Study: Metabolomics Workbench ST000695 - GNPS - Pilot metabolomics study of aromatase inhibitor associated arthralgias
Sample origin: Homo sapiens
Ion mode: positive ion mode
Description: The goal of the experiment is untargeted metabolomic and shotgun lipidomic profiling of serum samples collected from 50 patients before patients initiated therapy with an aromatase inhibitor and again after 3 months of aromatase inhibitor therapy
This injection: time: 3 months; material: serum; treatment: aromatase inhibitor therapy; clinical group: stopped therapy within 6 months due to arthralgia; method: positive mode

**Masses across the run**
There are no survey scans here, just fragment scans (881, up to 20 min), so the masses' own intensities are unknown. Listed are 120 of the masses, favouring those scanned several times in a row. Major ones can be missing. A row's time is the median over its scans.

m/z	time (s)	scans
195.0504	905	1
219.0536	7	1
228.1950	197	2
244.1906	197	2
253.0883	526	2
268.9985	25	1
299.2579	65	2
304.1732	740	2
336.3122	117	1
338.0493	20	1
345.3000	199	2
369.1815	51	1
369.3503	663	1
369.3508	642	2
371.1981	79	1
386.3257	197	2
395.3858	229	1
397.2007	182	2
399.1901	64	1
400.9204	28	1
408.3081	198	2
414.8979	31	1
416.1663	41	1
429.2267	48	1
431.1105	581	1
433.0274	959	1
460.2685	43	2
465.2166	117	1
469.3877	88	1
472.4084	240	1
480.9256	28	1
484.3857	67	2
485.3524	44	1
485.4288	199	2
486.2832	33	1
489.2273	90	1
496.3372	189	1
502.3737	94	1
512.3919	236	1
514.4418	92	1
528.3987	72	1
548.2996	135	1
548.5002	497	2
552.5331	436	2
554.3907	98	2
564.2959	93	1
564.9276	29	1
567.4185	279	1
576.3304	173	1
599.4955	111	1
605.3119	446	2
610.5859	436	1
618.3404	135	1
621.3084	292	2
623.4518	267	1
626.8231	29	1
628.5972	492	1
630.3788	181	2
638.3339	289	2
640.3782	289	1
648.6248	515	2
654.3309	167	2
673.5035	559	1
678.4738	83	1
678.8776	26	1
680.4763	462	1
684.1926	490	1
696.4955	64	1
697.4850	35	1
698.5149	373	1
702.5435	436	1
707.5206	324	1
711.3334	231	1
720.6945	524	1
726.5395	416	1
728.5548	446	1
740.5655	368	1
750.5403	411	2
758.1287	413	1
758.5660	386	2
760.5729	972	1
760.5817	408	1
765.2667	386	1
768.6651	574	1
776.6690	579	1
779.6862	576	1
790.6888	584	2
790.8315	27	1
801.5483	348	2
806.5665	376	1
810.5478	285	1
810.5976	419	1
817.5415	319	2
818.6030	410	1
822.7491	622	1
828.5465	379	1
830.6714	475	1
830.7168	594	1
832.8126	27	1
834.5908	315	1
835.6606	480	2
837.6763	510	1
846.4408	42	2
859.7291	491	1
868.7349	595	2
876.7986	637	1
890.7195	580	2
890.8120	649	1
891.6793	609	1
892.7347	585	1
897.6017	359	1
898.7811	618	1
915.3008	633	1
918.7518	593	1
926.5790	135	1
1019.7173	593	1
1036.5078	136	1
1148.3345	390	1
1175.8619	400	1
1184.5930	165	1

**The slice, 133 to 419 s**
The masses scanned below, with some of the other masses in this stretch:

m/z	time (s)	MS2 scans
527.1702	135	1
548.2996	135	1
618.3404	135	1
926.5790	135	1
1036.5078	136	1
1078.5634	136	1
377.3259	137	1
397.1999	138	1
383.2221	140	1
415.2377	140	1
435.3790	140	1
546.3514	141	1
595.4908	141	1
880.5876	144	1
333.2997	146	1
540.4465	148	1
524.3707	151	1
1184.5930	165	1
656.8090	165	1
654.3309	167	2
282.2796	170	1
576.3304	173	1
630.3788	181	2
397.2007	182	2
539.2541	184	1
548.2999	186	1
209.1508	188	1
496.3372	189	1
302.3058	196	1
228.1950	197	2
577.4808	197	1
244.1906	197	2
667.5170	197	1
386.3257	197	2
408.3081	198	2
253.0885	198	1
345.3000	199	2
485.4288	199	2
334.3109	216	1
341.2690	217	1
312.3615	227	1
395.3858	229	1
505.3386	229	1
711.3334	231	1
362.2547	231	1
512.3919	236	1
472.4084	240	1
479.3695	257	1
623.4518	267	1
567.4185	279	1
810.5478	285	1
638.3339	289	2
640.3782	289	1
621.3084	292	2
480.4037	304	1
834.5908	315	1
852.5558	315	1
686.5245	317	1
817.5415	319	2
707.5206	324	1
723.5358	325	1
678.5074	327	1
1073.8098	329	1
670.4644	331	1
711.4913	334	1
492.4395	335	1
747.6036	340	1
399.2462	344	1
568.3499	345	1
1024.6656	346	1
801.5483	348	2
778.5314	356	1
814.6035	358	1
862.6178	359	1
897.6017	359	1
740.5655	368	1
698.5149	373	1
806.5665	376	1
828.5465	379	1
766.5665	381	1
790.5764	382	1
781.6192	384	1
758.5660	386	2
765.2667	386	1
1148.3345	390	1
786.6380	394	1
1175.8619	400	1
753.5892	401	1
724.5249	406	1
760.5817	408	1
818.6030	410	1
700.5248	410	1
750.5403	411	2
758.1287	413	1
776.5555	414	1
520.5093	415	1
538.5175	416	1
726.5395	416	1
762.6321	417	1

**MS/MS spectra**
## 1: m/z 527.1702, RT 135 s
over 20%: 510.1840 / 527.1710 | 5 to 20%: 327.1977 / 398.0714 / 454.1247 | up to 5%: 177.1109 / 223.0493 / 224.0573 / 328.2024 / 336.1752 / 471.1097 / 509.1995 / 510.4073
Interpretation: Ion formula probably C23H38KO7P2+. Another ion of the same compound would help confirm this.

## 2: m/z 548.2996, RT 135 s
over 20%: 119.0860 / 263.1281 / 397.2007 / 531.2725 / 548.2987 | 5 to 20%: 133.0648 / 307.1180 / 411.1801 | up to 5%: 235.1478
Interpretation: Fragment formulas: 531.2725 C33H39O6+, 397.2007 C24H29O5+, 263.1281 C15H19O4+, 119.0860 C9H11+. Ion C33H42NO6+, likely [M+NH4]+ of C33H38O6; structure open.

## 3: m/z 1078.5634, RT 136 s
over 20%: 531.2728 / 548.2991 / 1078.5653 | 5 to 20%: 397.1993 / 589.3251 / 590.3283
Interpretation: Appears at about the same time as scan 2, and together they fit one molecule, C33H38O6, as [M+NH4]+ there and [2M+NH4]+ here. The ion is then C66H80NO12+.

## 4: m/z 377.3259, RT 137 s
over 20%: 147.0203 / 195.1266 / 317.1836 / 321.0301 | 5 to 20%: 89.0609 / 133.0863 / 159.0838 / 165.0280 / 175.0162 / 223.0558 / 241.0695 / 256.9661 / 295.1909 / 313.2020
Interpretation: Ion formula probably C21H45O5+.

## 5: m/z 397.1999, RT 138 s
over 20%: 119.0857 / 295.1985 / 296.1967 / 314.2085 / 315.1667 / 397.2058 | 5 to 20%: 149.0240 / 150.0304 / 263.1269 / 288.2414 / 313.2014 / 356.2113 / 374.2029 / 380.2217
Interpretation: Low-mass fragments fit 119.0857 C9H11+.

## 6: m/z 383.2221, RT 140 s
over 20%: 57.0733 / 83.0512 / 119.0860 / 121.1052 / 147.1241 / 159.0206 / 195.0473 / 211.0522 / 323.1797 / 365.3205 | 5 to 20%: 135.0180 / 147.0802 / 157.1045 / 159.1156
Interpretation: Low-mass fragments fit 147.1241 C5H15N4O+, 119.0860 C9H11+.

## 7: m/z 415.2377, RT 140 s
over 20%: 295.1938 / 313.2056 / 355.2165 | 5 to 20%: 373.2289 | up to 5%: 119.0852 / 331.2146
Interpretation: Candidate ion formulas, none certain: C27H31N2O2+, score 0.14.

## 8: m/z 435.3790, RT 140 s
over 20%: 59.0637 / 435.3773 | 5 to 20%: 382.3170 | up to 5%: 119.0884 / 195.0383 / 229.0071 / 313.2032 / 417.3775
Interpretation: Ion formula probably C23H51N2O5+. Another ion of the same compound would help confirm this.

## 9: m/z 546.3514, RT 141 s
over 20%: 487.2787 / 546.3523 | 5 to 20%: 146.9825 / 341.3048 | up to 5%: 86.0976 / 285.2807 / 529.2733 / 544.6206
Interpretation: Likely the lipid LPC 18:0 (C26H54NO7P, [M+Na]+).

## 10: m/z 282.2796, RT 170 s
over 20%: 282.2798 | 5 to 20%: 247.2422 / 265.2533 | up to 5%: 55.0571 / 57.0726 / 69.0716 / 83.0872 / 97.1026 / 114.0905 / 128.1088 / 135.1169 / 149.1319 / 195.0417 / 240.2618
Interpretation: Peaks explained: 265.2533 C18H33O+, 247.2422 C18H31+, 149.1319 C11H17+, 135.1169 C10H15+, 114.0905 C6H12NO+, 97.1026 C7H13+. [M+H]+ of FA 18:1 amide, C18H35NO.

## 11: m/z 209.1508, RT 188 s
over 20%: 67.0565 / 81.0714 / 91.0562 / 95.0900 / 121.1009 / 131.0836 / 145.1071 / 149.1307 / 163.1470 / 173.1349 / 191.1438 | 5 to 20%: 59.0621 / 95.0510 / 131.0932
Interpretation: Ion formula probably C13H21O2+. A better scan would help confirm this.

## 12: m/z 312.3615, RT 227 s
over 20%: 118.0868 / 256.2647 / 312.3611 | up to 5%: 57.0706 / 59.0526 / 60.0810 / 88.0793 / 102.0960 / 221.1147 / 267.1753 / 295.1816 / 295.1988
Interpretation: Low-mass fragments fit 57.0706 C4H9+.

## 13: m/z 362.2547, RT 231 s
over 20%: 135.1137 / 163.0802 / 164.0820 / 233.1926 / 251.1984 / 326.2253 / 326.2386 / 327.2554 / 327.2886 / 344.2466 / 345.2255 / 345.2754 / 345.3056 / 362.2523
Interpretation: Ion formula probably C18H36NO6+. A better scan would help confirm this.

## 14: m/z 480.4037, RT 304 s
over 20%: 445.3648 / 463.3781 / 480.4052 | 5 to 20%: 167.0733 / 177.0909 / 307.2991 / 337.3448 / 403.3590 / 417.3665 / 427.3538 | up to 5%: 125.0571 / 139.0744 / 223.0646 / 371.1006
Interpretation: Ion C29H54NO4+, likely [M+NH4]+ of C29H50O4; structure open.
Candidates for C29H50O4 [M+NH4]+, with the chance of each:
- CC1=C(CCC(C)(O)CCCC(C)CCCC(C)CCCC(C)C)C(=O)C2(C)OC2(C)C1=O (0.16)
- Alpha-Tocospiro A, CC(=O)C1(O)C(C)=C(C)C(=O)C12CCC(C)(CCCC(C)CCCC(C)CCCC(C)C)O2 (0.15)
- CC1=C(C)C(=O)C2(CCC(C)(O)CCCC(C)CCCC(C)CCCC(C)C)OC2(C)C1=O (0.10)
- CC1=C2CCC(C)(CCCC(C)CCCC(C)CCCC(C)C)OC23OC3(C)C(C)(O)C1=O (0.07)
- CC(=O)C12OC(C)(CCCC(C)CCCC(C)CCCC(C)C)CCC1(O)C(=O)C(C)=C2C (0.05)
- something else (0.47)

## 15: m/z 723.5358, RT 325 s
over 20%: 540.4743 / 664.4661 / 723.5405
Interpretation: A weak lead: SM 34:2;O2, C39H77N2O6P, [M+Na]+.

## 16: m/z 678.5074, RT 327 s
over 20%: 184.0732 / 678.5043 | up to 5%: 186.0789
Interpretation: Lipid: PC 28:0 (C36H72NO8P, [M+H]+).

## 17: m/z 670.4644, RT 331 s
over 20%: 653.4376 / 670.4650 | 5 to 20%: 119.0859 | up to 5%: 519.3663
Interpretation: Ion C40H64NO7+, likely [M+NH4]+ of C40H60O7; structure open.

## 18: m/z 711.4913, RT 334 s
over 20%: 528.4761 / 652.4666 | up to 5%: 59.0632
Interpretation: Ion formula probably C42H67N2O7+. Another ion of the same compound would help confirm this.

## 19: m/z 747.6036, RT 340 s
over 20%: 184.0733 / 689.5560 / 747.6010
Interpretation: Likely the lipid SM 36:1;O3 (C41H83N2O7P, [M+H]+). A better scan would help confirm this.

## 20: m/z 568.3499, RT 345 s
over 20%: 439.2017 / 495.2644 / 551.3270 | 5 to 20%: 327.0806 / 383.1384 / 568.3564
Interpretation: Ion C34H51NO4P+, likely [M+NH4]+ of C34H47O4P; structure open.
Candidates for C34H47O4P [M+NH4]+, with the chance of each:
- bis(2,4-ditert-butylphenyl) phenyl phosphate, CC(C)(C)c1ccc(OP(=O)(Oc2ccccc2)Oc2ccc(C(C)(C)C)cc2C(C)(C)C)c(C(C)(C)C)c1 (0.22)
- CC(C)(C)c1ccc(OP(=O)(Oc2ccc(C(C)(C)C)cc2)Oc2ccc(C(C)(C)C)cc2C(C)(C)C)cc1 (in silico) (0.12)
- something else (0.66)

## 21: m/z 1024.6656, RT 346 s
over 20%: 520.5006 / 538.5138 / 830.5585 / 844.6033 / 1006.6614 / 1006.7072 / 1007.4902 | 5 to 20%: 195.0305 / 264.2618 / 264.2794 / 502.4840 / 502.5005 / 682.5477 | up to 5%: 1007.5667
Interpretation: Fragment formulas: 1006.6614 C52H96NO17+, 844.6033 C42H86NO15+, 830.5585 C44H80NO13+. Ion formula probably C52H98NO18+.

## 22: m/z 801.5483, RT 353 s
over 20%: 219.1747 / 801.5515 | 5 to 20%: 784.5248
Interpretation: Assigned product ions: 784.5248 C48H70N3O6+, 219.1747 C15H23O+. Tentatively Irganox 3114, CC(C)(C)c1cc(Cn2c(=O)n(Cc3cc(C(C)(C)C)c(O)c(C(C)(C)C)c3)c(=O)n(Cc3cc(C(C)(C)C)c(O)c(C(C)(C)C)c3)c2=O)cc(C(C)(C)C)c1O (C48H69N3O6, [M+NH4]+). Likely class: Benzene and substituted derivatives.
Candidates for C48H69N3O6 [M+NH4]+, with the chance of each:
- Irganox 3114, CC(C)(C)c1cc(Cn2c(=O)n(Cc3cc(C(C)(C)C)c(O)c(C(C)(C)C)c3)c(=O)n(Cc3cc(C(C)(C)C)c(O)c(C(C)(C)C)c3)c2=O)cc(C(C)(C)C)c1O (0.65)
- something else (0.35)

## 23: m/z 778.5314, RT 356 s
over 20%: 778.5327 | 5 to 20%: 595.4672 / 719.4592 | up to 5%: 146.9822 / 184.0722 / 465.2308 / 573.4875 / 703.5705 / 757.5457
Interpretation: Ion formula probably C42H78NNaO8P+.

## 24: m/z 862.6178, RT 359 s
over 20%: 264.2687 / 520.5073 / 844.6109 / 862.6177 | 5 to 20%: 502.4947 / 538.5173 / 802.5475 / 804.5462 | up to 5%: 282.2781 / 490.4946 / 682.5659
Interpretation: C46H88NO13+ fits the precursor's mass; [M+H]+ of C46H87NO13. Structure not assigned.

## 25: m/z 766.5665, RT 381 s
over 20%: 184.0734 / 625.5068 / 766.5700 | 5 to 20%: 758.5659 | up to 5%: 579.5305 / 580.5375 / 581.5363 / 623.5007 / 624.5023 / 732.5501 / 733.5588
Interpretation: Composition C44H81NO7P+; not identified further.

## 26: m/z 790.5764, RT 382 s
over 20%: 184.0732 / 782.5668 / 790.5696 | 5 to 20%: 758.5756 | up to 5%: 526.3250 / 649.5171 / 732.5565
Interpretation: Ion formula probably C46H81NO7P+. A better scan would help confirm this.

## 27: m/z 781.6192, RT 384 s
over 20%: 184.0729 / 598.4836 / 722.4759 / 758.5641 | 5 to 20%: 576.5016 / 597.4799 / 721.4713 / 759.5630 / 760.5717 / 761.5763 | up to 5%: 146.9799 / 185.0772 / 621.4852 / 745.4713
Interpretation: Composition C43H87N2NaO6P+; not identified further. Likely class: Sphingolipids. Another ion of the same compound would help confirm this.

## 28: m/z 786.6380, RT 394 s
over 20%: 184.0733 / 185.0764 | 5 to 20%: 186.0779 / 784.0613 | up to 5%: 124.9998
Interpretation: Level 4: C45H89NO7P+.

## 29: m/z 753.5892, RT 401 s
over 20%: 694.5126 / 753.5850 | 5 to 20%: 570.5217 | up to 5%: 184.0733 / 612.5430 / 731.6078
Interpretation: Likely the lipid SM 36:1;O2 (C41H83N2O6P, [M+Na]+).

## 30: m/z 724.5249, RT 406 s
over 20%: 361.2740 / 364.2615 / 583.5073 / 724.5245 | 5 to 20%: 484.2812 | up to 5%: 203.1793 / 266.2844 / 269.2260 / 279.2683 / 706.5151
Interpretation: A weak lead: PE O-36:5, C41H74NO7P, [M+H]+.

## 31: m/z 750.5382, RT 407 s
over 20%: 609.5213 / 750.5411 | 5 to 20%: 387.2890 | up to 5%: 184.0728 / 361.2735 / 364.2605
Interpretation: Assigned ions: 387.2890 C25H39O3+, 364.2605 C18H39NO4P+, 184.0728 C5H15NO4P+. Composition C43H77NO7P+; not identified further.

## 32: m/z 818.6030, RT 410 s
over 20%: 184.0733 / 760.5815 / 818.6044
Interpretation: A weak lead: PC O-40:7, C48H84NO7P, [M+H]+.

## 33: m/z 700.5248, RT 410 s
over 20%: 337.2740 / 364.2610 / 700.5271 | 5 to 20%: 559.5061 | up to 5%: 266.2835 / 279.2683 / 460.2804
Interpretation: Assigned product ions: 559.5061 C37H67O3+, 460.2804 C23H43NO6P+, 364.2610 C18H39NO4P+, 337.2740 C21H37O3+, 279.2683 C19H35O+. A weak lead: PE O-34:3, C39H74NO7P, [M+H]+.

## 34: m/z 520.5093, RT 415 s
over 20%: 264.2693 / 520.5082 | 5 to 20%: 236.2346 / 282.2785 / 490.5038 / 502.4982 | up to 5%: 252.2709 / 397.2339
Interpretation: Fragments: 502.4982 C34H64NO+, 282.2785 C18H36NO+, 264.2693 C18H34N+, 252.2709 C17H34N+. Composition C34H66NO2+; not identified further. Likely class: Sphingolipids.

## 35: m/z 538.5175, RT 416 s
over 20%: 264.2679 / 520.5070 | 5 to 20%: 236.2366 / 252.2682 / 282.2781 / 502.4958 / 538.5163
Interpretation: Fragments are those of a ceramide. Mass fits Cer 18:1;O2/16:0, C34H67NO3, as [M+H]+.

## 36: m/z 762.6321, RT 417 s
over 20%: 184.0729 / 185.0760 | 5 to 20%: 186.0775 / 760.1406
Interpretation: Lipid: PC O-35:0 (C43H88NO7P, [M+H]+).

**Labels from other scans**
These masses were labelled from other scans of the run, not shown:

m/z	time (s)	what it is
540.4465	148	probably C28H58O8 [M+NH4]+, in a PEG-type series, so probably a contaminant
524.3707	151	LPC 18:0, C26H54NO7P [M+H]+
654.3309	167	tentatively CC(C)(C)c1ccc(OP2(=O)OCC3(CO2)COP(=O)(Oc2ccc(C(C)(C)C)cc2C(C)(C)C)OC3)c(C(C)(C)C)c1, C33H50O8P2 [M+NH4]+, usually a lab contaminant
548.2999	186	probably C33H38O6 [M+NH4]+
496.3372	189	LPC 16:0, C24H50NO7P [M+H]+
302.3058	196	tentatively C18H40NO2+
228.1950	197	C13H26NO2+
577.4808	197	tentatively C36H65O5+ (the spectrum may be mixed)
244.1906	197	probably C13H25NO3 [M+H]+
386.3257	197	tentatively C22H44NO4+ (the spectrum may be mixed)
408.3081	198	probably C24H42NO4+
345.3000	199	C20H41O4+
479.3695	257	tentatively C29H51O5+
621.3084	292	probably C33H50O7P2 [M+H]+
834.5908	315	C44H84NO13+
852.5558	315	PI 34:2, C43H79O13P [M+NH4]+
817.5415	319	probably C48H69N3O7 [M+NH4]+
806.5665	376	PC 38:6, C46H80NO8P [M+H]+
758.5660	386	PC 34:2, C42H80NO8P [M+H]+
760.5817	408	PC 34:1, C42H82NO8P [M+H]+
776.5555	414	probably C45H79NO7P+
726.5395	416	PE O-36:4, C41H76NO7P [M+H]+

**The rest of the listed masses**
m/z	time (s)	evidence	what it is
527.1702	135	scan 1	tentatively C23H38KO7P2+
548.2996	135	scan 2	probably C33H38O6 [M+NH4]+
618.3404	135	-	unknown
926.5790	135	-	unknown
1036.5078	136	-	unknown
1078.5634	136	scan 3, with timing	probably [2M+NH4]+ of the molecule that gives 548.2996 (C33H38O6)
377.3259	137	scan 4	tentatively C21H45O5+
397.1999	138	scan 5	unknown
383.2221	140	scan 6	unknown
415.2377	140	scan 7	unknown
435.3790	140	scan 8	tentatively C23H51N2O5+
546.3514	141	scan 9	likely LPC 18:0, C26H54NO7P [M+Na]+
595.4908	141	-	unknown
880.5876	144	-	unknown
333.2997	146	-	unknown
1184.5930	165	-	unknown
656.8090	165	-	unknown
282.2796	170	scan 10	FA 18:1 amide, C18H35NO [M+H]+, usually a lab contaminant
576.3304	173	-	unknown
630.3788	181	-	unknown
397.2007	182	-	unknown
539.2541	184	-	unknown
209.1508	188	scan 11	tentatively C13H21O2+
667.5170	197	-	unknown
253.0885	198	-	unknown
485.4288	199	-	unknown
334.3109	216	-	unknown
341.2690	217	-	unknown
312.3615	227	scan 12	unknown
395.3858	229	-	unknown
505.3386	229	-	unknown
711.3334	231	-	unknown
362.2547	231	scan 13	tentatively C18H36NO6+
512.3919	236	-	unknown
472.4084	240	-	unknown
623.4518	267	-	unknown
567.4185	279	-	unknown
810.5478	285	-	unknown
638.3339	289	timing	probably [M+NH4]+ of the molecule that gives 621.3084 (C33H50O7P2)
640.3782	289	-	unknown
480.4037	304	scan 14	probably C29H50O4 [M+NH4]+
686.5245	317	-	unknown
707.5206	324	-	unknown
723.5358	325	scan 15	tentatively SM 34:2;O2, C39H77N2O6P [M+Na]+
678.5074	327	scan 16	PC 28:0, C36H72NO8P [M+H]+
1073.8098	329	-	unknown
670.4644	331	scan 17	probably C40H60O7 [M+NH4]+
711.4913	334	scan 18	tentatively C42H67N2O7+
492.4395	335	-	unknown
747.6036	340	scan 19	likely SM 36:1;O3, C41H83N2O7P [M+H]+
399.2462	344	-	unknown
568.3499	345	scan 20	probably C34H47O4P [M+NH4]+
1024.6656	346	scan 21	tentatively C52H98NO18+
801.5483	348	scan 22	tentatively Irganox 3114, C48H69N3O6 [M+NH4]+, usually a lab contaminant
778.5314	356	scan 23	tentatively C42H78NNaO8P+
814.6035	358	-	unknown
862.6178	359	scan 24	probably C46H87NO13 [M+H]+
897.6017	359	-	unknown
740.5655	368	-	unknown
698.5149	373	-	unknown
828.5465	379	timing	probably [M+Na]+ of the molecule that gives 806.5665 (PC 38:6)
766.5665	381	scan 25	probably C44H81NO7P+
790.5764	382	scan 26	tentatively C46H81NO7P+
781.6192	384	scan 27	probably C43H87N2NaO6P+
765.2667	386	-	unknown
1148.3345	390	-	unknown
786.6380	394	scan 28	C45H89NO7P+
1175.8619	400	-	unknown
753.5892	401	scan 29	likely SM 36:1;O2, C41H83N2O6P [M+Na]+
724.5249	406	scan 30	tentatively PE O-36:5, C41H74NO7P [M+H]+
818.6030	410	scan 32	tentatively PC O-40:7, C48H84NO7P [M+H]+
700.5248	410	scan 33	tentatively PE O-34:3, C39H74NO7P [M+H]+
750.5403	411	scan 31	probably C43H77NO7P+
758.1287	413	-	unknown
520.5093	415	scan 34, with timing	probably [M+H-H2O]+ of the molecule that gives 538.5175 (Cer 18:1;O2/16:0)
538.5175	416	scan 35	Cer 18:1;O2/16:0, C34H67NO3 [M+H]+
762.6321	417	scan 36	PC O-35:0, C43H88NO7P [M+H]+

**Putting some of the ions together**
- At 135 s, 2 masses probably come from one molecule, C33H38O6: 548.2996 [M+NH4]+ and 1078.5634 [2M+NH4]+.
- At 292 s, 2 masses probably come from one molecule, C33H50O7P2: 621.3084 [M+H]+ and 638.3339 [M+NH4]+.
- At 376 s, 2 masses probably come from one molecule, PC 38:6 (C46H80NO8P): 806.5665 [M+H]+ and 828.5465 [M+Na]+.
- At 416 s, 2 masses probably come from one molecule, Cer 18:1;O2/16:0 (C34H67NO3): 538.5175 [M+H]+ and 520.5093 [M+H-H2O]+.